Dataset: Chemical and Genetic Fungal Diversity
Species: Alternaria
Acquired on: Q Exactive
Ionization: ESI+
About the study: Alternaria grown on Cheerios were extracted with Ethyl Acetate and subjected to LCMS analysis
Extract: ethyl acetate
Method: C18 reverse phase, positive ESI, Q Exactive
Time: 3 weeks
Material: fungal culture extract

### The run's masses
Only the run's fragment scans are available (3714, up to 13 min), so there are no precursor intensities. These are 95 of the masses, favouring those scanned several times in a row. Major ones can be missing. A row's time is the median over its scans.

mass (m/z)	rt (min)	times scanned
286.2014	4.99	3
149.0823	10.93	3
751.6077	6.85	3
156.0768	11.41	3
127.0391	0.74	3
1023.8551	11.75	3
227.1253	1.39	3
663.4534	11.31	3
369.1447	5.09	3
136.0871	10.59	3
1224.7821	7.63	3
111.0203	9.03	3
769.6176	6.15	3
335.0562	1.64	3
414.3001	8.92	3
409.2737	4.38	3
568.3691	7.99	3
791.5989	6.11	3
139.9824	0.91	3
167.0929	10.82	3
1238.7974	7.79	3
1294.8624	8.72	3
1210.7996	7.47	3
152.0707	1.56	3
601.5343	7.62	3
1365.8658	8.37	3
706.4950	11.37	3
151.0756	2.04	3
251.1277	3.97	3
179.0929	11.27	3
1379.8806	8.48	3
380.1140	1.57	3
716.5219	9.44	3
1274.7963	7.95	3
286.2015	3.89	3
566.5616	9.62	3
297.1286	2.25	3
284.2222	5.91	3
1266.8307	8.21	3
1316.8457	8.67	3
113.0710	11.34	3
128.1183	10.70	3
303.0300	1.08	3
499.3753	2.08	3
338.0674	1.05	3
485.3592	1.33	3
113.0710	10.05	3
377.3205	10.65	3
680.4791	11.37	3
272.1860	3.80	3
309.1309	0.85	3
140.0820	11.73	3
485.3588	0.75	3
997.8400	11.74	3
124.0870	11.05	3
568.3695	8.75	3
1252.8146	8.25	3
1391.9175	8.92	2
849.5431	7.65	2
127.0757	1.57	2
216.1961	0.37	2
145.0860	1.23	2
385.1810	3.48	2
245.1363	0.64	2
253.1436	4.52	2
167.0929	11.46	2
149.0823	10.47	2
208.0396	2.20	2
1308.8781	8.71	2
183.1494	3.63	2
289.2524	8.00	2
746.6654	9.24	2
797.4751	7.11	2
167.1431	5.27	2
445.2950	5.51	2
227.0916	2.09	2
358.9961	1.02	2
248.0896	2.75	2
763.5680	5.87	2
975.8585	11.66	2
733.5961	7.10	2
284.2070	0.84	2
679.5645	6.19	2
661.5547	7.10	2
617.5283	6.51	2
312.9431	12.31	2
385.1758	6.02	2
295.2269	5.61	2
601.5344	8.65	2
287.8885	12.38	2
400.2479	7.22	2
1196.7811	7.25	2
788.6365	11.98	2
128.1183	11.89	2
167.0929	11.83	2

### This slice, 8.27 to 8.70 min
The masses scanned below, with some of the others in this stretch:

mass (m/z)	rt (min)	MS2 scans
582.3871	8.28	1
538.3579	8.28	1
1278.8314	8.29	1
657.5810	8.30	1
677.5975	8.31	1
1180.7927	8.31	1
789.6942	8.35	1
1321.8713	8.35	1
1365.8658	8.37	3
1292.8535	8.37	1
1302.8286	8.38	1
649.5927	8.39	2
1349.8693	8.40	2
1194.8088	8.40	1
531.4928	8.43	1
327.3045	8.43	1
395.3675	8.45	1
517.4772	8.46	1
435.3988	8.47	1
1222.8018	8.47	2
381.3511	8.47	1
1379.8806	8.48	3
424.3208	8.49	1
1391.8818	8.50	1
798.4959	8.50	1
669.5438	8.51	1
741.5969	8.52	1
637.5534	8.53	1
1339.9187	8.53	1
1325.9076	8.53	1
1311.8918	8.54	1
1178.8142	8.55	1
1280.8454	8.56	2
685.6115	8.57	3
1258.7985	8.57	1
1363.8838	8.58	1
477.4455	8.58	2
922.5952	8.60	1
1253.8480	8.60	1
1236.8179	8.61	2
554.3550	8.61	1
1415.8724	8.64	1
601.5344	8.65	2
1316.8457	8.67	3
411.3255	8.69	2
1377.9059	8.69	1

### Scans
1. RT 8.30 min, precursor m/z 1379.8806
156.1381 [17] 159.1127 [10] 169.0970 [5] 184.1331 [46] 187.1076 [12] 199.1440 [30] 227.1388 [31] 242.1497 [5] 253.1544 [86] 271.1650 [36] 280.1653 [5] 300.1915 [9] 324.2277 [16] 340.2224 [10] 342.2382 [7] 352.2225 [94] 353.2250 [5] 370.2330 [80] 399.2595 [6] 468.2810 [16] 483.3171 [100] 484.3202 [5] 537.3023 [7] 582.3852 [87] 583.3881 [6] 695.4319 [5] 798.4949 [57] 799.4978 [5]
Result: Small ions: 169.0970 C8H13N2O2+, 159.1127 C7H15N2O2+, 156.1381 C9H18NO+.

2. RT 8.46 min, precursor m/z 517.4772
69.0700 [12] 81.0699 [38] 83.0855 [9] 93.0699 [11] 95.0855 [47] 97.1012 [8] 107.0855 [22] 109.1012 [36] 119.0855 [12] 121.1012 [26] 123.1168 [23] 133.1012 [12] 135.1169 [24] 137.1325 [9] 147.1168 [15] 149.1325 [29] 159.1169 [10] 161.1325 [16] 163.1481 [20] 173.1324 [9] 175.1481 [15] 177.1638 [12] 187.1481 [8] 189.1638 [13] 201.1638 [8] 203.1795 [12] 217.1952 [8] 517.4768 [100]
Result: Candidate ion formulas, none certain: C38H61+ 0.88. Under C38H61+: peaks explained: 217.1952 C16H25+, 203.1795 C15H23+, 201.1638 C15H21+, 189.1638 C14H21+, 187.1481 C14H19+, 177.1638 C13H21+, 175.1481 C13H19+, 173.1324 C13H17+, 163.1481 C12H19+, 161.1325 C12H17+, 159.1169 C12H15+, 149.1325 C11H17+, 137.1325 C10H17+, 119.0855 C9H11+, 109.1012 C8H13+, 107.0855 C8H11+, 97.1012 C7H13+, 95.0855 C7H11+, 93.0699 C7H9+, 83.0855 C6H11+, 81.0699 C6H9+, 69.0700 C5H9+.

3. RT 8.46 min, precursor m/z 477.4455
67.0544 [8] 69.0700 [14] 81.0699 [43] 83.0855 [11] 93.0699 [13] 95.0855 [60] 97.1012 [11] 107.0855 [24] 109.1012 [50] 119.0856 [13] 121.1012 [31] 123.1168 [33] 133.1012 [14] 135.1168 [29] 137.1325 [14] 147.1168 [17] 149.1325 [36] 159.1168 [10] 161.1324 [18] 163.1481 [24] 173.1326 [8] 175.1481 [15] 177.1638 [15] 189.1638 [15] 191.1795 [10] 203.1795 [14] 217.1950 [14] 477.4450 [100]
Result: Candidate ion formulas, none certain: C35H57+ 0.89. Under C35H57+: fragment formulas: 217.1950 C16H25+, 203.1795 C15H23+, 191.1795 C14H23+, 189.1638 C14H21+, 177.1638 C13H21+, 175.1481 C13H19+, 173.1326 C13H17+, 163.1481 C12H19+, 161.1324 C12H17+, 159.1168 C12H15+, 149.1325 C11H17+, 137.1325 C10H17+, 119.0856 C9H11+, 109.1012 C8H13+, 107.0855 C8H11+, 97.1012 C7H13+, 95.0855 C7H11+, 93.0699 C7H9+, 83.0855 C6H11+, 81.0699 C6H9+, 69.0700 C5H9+, 67.0544 C5H7+.

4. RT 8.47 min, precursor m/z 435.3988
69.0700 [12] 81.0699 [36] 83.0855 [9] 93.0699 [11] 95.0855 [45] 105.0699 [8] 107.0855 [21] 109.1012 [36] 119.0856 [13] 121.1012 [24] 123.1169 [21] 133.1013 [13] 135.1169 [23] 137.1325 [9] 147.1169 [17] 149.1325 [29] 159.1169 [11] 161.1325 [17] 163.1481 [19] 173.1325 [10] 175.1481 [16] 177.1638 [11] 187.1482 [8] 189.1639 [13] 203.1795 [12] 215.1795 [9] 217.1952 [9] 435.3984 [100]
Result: Candidate ion formulas, none certain: C32H51+ 0.85. Under C32H51+: fragment formulas: 217.1952 C16H25+, 215.1795 C16H23+, 203.1795 C15H23+, 189.1639 C14H21+, 187.1482 C14H19+, 177.1638 C13H21+, 175.1481 C13H19+, 173.1325 C13H17+, 163.1481 C12H19+, 161.1325 C12H17+, 159.1169 C12H15+, 149.1325 C11H17+, 137.1325 C10H17+, 119.0856 C9H11+, 109.1012 C8H13+, 107.0855 C8H11+, 105.0699 C8H9+, 95.0855 C7H11+, 93.0699 C7H9+, 83.0855 C6H11+, 81.0699 C6H9+, 69.0700 C5H9+.

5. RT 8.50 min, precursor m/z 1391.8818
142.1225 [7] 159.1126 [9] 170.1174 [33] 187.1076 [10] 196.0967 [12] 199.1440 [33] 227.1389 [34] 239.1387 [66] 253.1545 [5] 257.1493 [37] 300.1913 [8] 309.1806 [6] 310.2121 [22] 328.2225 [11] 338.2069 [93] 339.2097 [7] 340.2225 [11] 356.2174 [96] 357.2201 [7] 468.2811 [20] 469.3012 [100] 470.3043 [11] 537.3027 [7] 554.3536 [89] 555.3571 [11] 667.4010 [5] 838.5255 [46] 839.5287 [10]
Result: Small ions: 170.1174 C9H16NO2+, 159.1126 C7H15N2O2+, 142.1225 C8H16NO+.

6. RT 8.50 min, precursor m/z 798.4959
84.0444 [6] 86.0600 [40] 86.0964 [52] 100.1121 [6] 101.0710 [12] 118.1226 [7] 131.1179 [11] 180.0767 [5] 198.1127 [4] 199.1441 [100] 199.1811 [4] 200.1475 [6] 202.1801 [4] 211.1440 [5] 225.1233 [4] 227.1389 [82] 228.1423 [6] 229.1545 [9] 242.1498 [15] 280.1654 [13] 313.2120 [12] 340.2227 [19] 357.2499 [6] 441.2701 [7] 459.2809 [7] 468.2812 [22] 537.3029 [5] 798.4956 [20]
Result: C38H68N7O11+; most likely C38H67N7O11 as [M+H]+. No structure assigned.
Peak formulas, by exact mass: m/z 84.0444 C4H6NO+; m/z 86.0600 C4H8NO+; m/z 86.0964 C5H12N+; m/z 100.1121 C6H14N+; m/z 101.0710 C4H9N2O+; m/z 118.1226 C6H16NO+; m/z 131.1179 C6H15N2O+; m/z 180.0767 C8H10N3O2+; m/z 198.1127 C10H16NO3+; m/z 199.1441 C10H19N2O2+; m/z 199.1811 C11H23N2O+; m/z 202.1801 C11H24NO2+; m/z 211.1440 C11H19N2O2+; m/z 227.1389 C11H19N2O3+; m/z 229.1545 C11H21N2O3+; m/z 242.1498 C11H20N3O3+; m/z 280.1654 C14H22N3O3+; m/z 313.2120 C16H29N2O4+; m/z 340.2227 C17H30N3O4+; m/z 357.2499 C17H33N4O4+; m/z 798.4956 C38H68N7O11+ (precursor)

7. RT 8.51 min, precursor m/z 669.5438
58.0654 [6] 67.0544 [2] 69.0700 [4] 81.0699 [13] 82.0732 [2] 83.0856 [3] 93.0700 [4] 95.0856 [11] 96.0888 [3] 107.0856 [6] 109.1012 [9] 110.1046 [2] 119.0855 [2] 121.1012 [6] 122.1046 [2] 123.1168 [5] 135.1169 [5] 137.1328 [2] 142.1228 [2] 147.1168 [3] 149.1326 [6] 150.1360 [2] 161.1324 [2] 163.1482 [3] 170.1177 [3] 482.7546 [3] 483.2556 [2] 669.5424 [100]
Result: Candidate ion formulas, none certain: C38H73N2O7+ 0.09. Small ions: 170.1177 C9H16NO2+, 163.1482 C12H19+, 161.1324 C12H17+, 149.1326 C11H17+, 142.1228 C8H16NO+, 137.1328 C10H17+, 119.0855 C9H11+, 109.1012 C8H13+, 107.0856 C8H11+, 95.0856 C7H11+, 93.0700 C7H9+, 83.0856 C6H11+, 81.0699 C6H9+, 69.0700 C5H9+, 67.0544 C5H7+, 58.0654 C3H8N+.

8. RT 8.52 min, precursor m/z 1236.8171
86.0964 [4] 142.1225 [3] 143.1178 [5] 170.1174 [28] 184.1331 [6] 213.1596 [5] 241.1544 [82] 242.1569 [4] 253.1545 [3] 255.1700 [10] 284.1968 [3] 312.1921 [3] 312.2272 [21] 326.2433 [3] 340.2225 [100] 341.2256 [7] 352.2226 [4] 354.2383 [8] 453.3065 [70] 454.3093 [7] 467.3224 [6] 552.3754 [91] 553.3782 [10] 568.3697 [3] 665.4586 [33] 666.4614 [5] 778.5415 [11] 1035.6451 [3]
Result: C61H110N11O15+; most likely C61H109N11O15 as [M+H]+. No structure assigned. This ion alone may not settle the call.
Peak formulas, by exact mass: m/z 86.0964 C5H12N+; m/z 143.1178 C7H15N2O+; m/z 170.1174 C9H16NO2+; m/z 184.1331 C10H18NO2+; m/z 213.1596 C11H21N2O2+; m/z 241.1544 C12H21N2O3+; m/z 255.1700 C13H23N2O3+; m/z 340.2225 C17H30N3O4+; m/z 354.2383 C18H32N3O4+

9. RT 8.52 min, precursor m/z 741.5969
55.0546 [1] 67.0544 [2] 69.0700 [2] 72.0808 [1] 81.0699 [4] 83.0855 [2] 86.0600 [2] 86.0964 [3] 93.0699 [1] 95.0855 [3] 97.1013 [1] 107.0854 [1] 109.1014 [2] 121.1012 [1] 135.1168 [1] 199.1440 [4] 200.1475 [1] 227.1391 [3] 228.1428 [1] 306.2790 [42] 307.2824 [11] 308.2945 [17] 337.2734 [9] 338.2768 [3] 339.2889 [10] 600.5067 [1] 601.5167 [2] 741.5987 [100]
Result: Small ions: 95.0855 C7H11+, 86.0964 C5H12N+, 83.0855 C6H11+, 81.0699 C6H9+, 69.0700 C5H9+, 67.0544 C5H7+.

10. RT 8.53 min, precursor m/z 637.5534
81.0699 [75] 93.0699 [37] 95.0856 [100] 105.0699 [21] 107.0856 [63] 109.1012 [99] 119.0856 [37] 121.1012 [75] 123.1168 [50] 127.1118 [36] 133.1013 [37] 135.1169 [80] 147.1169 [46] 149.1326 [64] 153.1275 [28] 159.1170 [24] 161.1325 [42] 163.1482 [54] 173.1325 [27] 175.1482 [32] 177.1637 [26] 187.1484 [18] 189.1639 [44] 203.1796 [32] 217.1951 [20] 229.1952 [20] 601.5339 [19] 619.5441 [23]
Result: Candidate ion formulas, none certain: C43H73O3+ 0.83; C41H74NaO3+ 0.08. Top candidate: [M+H]+ of C43H72O3. Under C43H73O3+: assigned ions: 619.5441 C43H71O2+, 601.5339 C43H69O+, 229.1952 C17H25+, 217.1951 C16H25+, 203.1796 C15H23+, 189.1639 C14H21+, 187.1484 C14H19+, 177.1637 C13H21+, 175.1482 C13H19+, 173.1325 C13H17+, 163.1482 C12H19+, 161.1325 C12H17+, 159.1170 C12H15+, 153.1275 C10H17O+, 149.1326 C11H17+, 127.1118 C8H15O+, 119.0856 C9H11+, 109.1012 C8H13+, 107.0856 C8H11+, 105.0699 C8H9+, 95.0856 C7H11+, 93.0699 C7H9+, 81.0699 C6H9+. Precursor loses H2O to 619.5441, 2 H2O to 601.5339.

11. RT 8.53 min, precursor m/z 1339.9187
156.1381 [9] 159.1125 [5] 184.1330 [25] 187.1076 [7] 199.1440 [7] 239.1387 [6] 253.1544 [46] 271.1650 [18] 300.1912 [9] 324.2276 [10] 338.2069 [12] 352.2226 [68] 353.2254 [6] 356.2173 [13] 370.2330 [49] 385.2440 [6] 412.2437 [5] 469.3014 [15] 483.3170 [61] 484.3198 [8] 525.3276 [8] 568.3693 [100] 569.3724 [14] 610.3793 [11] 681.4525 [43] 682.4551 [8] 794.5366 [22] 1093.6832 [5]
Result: Small ions: 159.1125 C7H15N2O2+, 156.1381 C9H18NO+.

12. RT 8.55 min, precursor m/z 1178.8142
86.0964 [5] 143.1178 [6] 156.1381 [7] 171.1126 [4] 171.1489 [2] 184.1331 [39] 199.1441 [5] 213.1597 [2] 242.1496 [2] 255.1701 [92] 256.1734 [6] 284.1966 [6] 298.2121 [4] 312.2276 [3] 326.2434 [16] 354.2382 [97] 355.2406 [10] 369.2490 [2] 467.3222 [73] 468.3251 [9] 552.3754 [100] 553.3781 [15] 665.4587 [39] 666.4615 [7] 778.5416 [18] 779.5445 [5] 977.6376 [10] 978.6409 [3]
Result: C59H108N11O13+; most likely C59H107N11O13 as [M+H]+. No structure assigned.
Peak formulas, by exact mass: m/z 86.0964 C5H12N+; m/z 143.1178 C7H15N2O+; m/z 156.1381 C9H18NO+; m/z 171.1126 C8H15N2O2+; m/z 184.1331 C10H18NO2+; m/z 199.1441 C10H19N2O2+; m/z 255.1701 C13H23N2O3+; m/z 284.1966 C14H26N3O3+; m/z 298.2121 C15H28N3O3+; m/z 326.2434 C17H32N3O3+; m/z 354.2382 C18H32N3O4+; m/z 977.6376 C48H85N10O11+

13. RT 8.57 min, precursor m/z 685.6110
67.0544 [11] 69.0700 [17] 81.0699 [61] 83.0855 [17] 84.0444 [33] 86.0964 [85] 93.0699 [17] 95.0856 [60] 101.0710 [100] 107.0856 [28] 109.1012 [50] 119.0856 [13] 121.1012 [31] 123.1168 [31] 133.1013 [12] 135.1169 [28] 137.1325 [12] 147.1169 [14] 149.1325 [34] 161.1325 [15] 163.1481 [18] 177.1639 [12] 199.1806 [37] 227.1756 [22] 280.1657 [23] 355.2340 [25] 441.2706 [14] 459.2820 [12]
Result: Small ions: 163.1481 C12H19+, 161.1325 C12H17+, 149.1325 C11H17+, 137.1325 C10H17+, 119.0856 C9H11+, 109.1012 C8H13+, 107.0856 C8H11+, 101.0710 C4H9N2O+, 95.0856 C7H11+, 93.0699 C7H9+, 86.0964 C5H12N+, 84.0444 C4H6NO+, 83.0855 C6H11+, 81.0699 C6H9+, 69.0700 C5H9+, 67.0544 C5H7+.

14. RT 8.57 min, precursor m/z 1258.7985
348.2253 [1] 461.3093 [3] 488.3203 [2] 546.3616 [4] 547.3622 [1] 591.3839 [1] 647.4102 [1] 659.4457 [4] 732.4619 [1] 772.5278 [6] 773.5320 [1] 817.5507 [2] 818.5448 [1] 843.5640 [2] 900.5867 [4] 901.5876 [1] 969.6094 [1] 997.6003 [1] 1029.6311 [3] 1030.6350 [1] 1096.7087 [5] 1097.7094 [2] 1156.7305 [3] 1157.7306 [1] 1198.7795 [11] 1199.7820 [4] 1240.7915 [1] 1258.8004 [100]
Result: Appears at about the same time as scan 8, and the two masses fit one molecule, C61H109N11O15, as [M+H]+ there and [M+Na]+ here. The ion is then C61H109N11NaO15+.
Peak formulas, by exact mass: m/z 1198.7795 C59H105N11NaO13+; m/z 1240.7915 C61H107N11NaO14+; m/z 1258.8004 C61H109N11NaO15+ (precursor)

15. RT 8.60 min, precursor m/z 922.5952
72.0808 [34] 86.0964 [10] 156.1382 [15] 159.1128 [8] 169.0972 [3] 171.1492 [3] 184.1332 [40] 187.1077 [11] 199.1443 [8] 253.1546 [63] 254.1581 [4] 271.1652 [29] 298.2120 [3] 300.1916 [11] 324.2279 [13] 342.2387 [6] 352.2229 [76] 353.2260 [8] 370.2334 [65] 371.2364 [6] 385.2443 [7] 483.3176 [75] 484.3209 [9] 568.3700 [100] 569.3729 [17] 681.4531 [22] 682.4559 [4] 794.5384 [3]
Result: Small ions: 159.1128 C7H15N2O2+, 156.1382 C9H18NO+, 86.0964 C5H12N+, 72.0808 C4H10N+.

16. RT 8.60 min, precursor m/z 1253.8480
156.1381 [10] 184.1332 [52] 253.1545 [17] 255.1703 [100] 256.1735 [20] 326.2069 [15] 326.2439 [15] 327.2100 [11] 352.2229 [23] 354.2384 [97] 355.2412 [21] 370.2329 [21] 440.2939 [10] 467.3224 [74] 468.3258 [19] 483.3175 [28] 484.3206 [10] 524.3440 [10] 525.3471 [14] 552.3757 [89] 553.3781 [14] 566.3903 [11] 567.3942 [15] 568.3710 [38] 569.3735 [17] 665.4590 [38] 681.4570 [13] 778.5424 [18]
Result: Best ion formula, uncertain: C61H113N12O15+. This ion alone may not settle the call.
Peak formulas, by exact mass: m/z 156.1381 C9H18NO+; m/z 184.1332 C10H18NO2+; m/z 253.1545 C13H21N2O3+; m/z 255.1703 C13H23N2O3+; m/z 326.2069 C16H28N3O4+; m/z 326.2439 C17H32N3O3+; m/z 352.2229 C18H30N3O4+; m/z 354.2384 C18H32N3O4+; m/z 370.2329 C18H32N3O5+

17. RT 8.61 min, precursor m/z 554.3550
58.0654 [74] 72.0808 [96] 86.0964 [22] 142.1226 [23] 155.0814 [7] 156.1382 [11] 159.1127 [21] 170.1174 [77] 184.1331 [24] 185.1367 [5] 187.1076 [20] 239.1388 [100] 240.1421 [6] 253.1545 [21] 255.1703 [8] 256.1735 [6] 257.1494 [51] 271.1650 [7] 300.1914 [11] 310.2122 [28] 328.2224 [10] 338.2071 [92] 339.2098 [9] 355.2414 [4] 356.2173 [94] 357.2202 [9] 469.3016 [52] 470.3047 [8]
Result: Candidate ion formulas, none certain: C27H48N5O7+ 0.49. Small ions: 170.1174 C9H16NO2+, 159.1127 C7H15N2O2+, 156.1382 C9H18NO+, 155.0814 C7H11N2O2+, 142.1226 C8H16NO+, 86.0964 C5H12N+, 72.0808 C4H10N+, 58.0654 C3H8N+.

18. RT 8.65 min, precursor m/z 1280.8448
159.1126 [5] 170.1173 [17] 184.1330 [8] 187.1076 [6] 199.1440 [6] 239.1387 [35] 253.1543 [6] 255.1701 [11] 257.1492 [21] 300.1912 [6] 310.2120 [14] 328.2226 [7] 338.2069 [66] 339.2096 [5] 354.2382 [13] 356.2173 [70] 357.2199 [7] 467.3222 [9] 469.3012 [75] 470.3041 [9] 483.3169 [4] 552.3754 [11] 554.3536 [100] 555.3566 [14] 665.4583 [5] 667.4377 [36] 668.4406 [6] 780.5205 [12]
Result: Small ions: 170.1173 C9H16NO2+, 159.1126 C7H15N2O2+.

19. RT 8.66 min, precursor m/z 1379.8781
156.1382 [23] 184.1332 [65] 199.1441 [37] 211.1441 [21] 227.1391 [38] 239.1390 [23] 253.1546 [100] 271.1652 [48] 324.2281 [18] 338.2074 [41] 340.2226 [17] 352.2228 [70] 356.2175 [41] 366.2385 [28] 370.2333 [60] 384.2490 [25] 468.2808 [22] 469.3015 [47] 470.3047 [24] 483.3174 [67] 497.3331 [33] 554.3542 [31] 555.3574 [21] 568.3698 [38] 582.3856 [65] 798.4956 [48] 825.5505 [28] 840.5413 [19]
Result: Small ions: 156.1382 C9H18NO+.

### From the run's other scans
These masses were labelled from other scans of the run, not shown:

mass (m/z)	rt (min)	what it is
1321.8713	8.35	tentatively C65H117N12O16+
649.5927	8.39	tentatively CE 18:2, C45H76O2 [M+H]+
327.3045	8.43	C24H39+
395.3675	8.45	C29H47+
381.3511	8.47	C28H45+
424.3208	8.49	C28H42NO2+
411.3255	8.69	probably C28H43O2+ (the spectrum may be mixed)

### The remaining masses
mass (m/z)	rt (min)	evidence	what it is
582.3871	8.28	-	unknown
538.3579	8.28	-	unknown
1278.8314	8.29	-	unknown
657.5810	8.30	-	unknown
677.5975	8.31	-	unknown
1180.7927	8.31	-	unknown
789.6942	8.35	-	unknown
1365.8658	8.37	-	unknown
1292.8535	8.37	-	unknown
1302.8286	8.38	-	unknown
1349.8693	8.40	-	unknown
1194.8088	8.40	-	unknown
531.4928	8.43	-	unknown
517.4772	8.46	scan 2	unknown
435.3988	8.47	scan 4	unknown
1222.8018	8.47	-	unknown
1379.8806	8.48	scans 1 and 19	unknown
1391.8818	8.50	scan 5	unknown
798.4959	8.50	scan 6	probably C38H67N7O11 [M+H]+
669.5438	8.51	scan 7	unknown
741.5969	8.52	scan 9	unknown
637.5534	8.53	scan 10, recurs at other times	unknown (perhaps background, or a peak's tail)
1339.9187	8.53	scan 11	unknown
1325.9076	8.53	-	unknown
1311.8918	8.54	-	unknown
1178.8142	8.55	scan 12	probably C59H107N11O13 [M+H]+
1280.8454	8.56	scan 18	unknown
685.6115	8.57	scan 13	unknown
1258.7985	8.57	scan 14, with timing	probably [M+Na]+ of the molecule that gives 1236.8179 (C61H109N11O15)
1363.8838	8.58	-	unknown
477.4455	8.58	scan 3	unknown
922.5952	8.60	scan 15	unknown
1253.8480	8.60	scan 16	tentatively C61H113N12O15+
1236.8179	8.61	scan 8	probably C61H109N11O15 [M+H]+
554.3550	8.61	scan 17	unknown
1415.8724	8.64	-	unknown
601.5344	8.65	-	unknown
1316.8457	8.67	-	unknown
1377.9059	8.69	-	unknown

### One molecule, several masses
- At 8.61 min, 2 masses probably come from one molecule, C61H109N11O15: 1236.8179 [M+H]+ and 1258.7985 [M+Na]+.